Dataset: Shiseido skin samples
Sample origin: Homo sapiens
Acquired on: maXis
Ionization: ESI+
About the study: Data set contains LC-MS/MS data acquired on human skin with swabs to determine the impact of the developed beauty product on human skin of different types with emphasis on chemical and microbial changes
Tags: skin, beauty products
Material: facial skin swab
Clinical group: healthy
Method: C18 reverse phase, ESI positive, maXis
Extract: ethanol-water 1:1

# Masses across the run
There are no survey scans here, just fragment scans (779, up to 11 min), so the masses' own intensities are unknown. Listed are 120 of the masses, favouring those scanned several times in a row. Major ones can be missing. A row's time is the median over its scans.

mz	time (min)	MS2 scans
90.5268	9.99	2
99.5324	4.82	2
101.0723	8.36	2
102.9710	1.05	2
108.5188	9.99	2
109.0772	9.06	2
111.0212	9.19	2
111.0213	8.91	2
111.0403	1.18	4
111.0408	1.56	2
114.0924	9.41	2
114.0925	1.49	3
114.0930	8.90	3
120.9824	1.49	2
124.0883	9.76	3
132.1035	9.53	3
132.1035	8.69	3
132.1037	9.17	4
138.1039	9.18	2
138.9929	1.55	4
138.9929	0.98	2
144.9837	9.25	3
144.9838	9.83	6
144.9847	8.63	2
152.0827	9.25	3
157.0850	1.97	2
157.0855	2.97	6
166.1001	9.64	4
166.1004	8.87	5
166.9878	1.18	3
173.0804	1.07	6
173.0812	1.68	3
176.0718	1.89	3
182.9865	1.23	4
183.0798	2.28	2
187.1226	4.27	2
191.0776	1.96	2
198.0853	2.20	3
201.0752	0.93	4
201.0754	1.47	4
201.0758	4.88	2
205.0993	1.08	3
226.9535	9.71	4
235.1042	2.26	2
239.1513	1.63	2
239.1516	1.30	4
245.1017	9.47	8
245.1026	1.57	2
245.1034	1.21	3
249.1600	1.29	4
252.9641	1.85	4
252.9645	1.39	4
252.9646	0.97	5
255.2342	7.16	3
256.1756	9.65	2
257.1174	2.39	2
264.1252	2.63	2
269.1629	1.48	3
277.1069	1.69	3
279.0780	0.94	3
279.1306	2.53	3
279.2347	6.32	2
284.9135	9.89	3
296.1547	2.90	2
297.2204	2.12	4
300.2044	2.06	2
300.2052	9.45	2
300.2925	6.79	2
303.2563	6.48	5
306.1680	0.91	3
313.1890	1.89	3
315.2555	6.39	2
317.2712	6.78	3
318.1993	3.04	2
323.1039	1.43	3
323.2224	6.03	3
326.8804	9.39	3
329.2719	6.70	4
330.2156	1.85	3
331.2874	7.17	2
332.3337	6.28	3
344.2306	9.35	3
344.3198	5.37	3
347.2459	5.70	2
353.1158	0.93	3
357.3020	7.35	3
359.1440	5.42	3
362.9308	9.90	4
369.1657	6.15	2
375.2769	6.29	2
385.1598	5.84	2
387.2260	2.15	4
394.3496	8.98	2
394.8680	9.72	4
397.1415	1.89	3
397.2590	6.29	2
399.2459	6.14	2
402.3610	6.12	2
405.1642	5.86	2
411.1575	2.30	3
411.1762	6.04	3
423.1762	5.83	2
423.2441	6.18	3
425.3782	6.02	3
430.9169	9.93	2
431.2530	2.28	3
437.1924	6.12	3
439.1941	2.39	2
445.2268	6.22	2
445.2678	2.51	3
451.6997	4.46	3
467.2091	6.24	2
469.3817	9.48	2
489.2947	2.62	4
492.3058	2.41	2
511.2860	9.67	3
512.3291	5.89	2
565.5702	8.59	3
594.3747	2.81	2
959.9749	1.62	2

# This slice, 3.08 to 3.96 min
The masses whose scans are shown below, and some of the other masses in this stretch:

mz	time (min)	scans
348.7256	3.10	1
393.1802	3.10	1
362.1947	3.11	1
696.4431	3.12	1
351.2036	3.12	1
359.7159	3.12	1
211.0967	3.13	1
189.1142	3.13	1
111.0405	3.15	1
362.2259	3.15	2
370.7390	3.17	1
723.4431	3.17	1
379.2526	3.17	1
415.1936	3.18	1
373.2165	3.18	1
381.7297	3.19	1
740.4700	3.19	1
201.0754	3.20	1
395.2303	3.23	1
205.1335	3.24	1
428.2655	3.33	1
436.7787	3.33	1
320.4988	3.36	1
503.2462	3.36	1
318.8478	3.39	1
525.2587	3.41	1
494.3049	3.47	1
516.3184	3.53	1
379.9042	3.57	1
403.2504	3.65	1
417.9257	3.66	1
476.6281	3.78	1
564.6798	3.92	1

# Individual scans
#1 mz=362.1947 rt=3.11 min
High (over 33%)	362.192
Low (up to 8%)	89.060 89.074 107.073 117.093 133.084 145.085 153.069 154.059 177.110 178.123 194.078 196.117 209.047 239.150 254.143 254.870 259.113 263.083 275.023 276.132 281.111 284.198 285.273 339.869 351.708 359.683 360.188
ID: By mass alone: 117.093 C6H13O2+, 89.060 C4H9O2+.

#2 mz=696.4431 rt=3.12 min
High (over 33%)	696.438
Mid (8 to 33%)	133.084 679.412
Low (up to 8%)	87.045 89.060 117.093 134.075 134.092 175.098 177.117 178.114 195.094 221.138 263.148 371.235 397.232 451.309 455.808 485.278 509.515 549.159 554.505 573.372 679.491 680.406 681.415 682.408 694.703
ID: [M+NH4]+ of C30H62O16, probably HO-PEG15-OH, OCCOCCOCCOCCOCCOCCOCCOCCOCCOCCOCCOCCOCCOCCOCCO. Likely class: Organooxygen compounds.
Possible structures for C30H62O16 [M+NH4]+ (probability):
- HO-PEG15-OH, OCCOCCOCCOCCOCCOCCOCCOCCOCCOCCOCCOCCOCCOCCOCCO, p=0.83
- other, p=0.17
Assigned peaks:
- 87.045 C4H7O2+
- 89.060 C4H9O2+ from *CCOCCO
- 117.093 C6H13O2+
- 133.084 C6H13O3+ from *CCOCCOCCO
- 175.098 C8H15O4+
- 221.138 C10H21O5+ from *CCOCCOCCOCCOCCO
- 263.148 C12H23O6+
- 371.235 C27H31O+
- 679.412 C30H63O16+
- 680.406 C29H62NO16+
- 696.438 C30H66NO16+ (precursor)

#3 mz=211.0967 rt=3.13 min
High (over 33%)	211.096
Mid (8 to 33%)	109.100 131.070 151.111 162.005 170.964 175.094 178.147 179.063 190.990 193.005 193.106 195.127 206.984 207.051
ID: Best ion formula, uncertain: C11H15O4+. This scan alone may not settle the call.

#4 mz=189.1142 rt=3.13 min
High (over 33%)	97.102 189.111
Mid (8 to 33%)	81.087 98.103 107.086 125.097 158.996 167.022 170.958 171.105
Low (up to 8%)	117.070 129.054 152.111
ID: C9H17O4+; most likely C9H16O4 as [M+H]+. No structure assigned.
Possible structures for C9H16O4 [M+H]+ (probability):
- Azelaic acid, O=C(O)CCCCCCCC(=O)O, p=0.29
- other, p=0.71
Assigned peaks:
- 97.102 C7H13+
- 107.086 C8H11+
- 117.070 C9H9+
- 125.097 C8H13O+
- 129.054 C6H9O3+
- 189.111 C9H17O4+ (precursor)

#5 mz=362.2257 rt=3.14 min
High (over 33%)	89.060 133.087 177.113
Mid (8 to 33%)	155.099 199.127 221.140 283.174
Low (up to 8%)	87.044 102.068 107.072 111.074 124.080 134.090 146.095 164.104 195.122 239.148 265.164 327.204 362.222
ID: By mass alone: 89.060 C4H9O2+, 87.044 C4H7O2+.

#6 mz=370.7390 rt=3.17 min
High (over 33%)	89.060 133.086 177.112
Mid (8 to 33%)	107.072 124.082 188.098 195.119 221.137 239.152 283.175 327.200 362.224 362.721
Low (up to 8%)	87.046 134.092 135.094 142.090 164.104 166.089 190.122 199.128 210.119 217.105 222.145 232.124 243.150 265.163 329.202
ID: By mass alone: 89.060 C4H9O2+, 87.046 C4H7O2+.

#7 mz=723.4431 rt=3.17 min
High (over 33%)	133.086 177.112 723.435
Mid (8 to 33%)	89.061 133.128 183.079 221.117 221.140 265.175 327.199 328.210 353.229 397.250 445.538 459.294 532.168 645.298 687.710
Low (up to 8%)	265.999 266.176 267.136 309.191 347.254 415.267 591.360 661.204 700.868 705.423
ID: [M+H]+ of C32H66O17; a weak lead is HO-PEG16-OH, OCCOCCOCCOCCOCCOCCOCCOCCOCCOCCOCCOCCOCCOCCOCCOCCO or something close to it. This scan alone may not settle the call.
Possible structures for C32H66O17 [M+H]+ (probability):
- HO-PEG16-OH, OCCOCCOCCOCCOCCOCCOCCOCCOCCOCCOCCOCCOCCOCCOCCOCCO, p=0.32
- other, p=0.68
Assigned peaks:
- 89.061 C4H9O2+
- 133.086 C6H13O3+
- 177.112 C8H17O4+
- 183.079 C13H11O+
- 221.117 C13H17O3+
- 221.140 C10H21O5+
- 267.136 C18H19O2+
- 309.191 C14H29O7+
- 397.250 C29H33O+
- 591.360 C26H55O14+
- 705.423 C32H65O16+
- 723.435 C32H67O17+ (precursor)

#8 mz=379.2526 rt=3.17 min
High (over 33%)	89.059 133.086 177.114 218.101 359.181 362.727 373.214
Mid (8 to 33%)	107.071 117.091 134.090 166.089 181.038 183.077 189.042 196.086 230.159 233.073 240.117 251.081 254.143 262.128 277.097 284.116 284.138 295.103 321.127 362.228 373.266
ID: Precursor loses NH3 to 362.228. By mass alone: 89.059 C4H9O2+.

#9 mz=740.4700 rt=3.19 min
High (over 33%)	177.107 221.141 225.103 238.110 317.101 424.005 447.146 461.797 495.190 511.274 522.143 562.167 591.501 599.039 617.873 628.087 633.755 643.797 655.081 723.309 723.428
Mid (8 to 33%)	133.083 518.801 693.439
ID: Appears at about the same time as scan 7, and the two masses fit one molecule, C32H66O17, as [M+H]+ there and [M+NH4]+ here. That would make the ion C32H70NO17+.

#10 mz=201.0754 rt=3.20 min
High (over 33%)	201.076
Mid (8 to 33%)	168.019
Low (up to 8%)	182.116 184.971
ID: Likely inorganic or metal-containing ion. This scan alone may not settle the call.

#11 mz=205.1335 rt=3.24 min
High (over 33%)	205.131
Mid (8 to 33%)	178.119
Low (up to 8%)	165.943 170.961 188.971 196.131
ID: Best ion formula, uncertain: C10H18N2NaO+. This scan alone may not settle the call.
Assigned peaks:
- 178.119 C9H17NNaO+
- 205.131 C10H18N2NaO+ (precursor)

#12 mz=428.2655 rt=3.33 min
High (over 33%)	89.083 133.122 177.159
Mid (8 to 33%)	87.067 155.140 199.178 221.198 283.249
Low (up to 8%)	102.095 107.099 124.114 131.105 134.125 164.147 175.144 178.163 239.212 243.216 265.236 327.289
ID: By mass alone: 133.122 C7H17O2+, 124.114 C8H14N+.

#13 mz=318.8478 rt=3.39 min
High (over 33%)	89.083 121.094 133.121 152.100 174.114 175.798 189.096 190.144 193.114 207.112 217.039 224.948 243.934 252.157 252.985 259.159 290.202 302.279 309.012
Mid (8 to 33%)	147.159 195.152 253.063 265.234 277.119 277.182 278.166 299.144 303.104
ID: No confident match or formula.

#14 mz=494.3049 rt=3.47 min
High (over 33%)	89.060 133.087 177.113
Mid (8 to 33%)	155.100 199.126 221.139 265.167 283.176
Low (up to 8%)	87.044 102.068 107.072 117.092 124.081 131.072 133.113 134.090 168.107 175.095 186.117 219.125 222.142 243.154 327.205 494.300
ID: By mass alone: 89.060 C4H9O2+, 87.044 C4H7O2+.

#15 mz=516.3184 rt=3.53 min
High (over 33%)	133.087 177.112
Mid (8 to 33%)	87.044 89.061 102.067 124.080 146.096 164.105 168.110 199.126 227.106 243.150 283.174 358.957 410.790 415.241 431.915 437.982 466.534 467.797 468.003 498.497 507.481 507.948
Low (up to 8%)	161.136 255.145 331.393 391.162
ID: By mass alone: 89.061 C4H9O2+, 87.044 C4H7O2+.

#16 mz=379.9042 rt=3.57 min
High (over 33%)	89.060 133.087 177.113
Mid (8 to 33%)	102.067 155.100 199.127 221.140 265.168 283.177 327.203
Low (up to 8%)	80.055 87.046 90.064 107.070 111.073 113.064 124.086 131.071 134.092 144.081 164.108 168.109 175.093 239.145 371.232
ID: By mass alone: 89.060 C4H9O2+, 87.046 C4H7O2+.

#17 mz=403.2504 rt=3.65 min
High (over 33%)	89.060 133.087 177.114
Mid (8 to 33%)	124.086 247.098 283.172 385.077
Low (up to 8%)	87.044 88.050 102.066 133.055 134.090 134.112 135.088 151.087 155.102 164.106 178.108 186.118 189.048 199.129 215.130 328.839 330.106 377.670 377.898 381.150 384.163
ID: By mass alone: 89.060 C4H9O2+, 87.044 C4H7O2+.

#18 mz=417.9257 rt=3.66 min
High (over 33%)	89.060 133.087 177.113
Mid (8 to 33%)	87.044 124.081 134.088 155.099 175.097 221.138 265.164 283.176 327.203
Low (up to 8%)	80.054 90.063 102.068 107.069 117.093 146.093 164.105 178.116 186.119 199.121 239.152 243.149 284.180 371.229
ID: By mass alone: 89.060 C4H9O2+, 87.044 C4H7O2+.

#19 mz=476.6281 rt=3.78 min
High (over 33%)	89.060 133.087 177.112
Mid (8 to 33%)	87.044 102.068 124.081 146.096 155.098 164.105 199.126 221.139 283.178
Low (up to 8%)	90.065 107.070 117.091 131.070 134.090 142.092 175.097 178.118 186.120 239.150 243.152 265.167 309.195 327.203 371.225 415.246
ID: By mass alone: 89.060 C4H9O2+, 87.044 C4H7O2+.

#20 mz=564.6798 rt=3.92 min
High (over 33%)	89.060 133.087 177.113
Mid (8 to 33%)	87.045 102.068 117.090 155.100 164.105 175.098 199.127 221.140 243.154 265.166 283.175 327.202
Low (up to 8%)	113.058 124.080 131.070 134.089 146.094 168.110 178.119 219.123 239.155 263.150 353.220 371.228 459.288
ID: By mass alone: 89.060 C4H9O2+, 87.045 C4H7O2+.

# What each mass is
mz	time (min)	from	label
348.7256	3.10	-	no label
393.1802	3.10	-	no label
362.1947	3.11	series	probably a PEG-type polymer or detergent, in a series 44.026 Da apart in neutral mass
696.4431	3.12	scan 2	likely HO-PEG15-OH, C30H62O16 [M+NH4]+, usually a lab contaminant
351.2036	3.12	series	probably a PEG-type polymer or detergent, in a series 44.026 Da apart in neutral mass
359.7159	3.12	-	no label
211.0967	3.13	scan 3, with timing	tentatively C11H15O4+, though it may just be [M+Na]+ of the molecule that gives 189.1142 (C9H16O4)
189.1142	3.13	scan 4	probably C9H16O4 [M+H]+
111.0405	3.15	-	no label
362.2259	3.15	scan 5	no label
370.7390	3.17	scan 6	no label
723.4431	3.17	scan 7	tentatively HO-PEG16-OH or an isomer, C32H66O17 [M+H]+, usually a lab contaminant
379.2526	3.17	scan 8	no label
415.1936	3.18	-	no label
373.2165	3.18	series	probably a PEG-type polymer or detergent, in a series 44.026 Da apart in neutral mass
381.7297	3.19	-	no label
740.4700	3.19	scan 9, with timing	probably [M+NH4]+ of the molecule that gives 723.4431 (tentatively HO-PEG16-OH or an isomer), usually a lab contaminant
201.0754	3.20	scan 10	probably an inorganic or metal-containing ion
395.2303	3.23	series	probably a PEG-type polymer or detergent, in a series 44.026 Da apart in neutral mass
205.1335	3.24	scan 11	tentatively C10H18N2NaO+
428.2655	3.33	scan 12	no label
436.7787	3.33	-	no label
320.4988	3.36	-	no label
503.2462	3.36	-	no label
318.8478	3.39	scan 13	no label
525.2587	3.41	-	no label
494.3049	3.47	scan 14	no label
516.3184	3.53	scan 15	no label
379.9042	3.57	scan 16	no label
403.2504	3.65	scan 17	no label
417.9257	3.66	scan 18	no label
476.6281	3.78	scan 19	no label
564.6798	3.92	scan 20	no label

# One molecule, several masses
- At 3.17 min, 2 masses probably come from one molecule, tentatively HO-PEG16-OH or an isomer (C32H66O17), usually a lab contaminant: 723.4431 [M+H]+ and 740.4700 [M+NH4]+.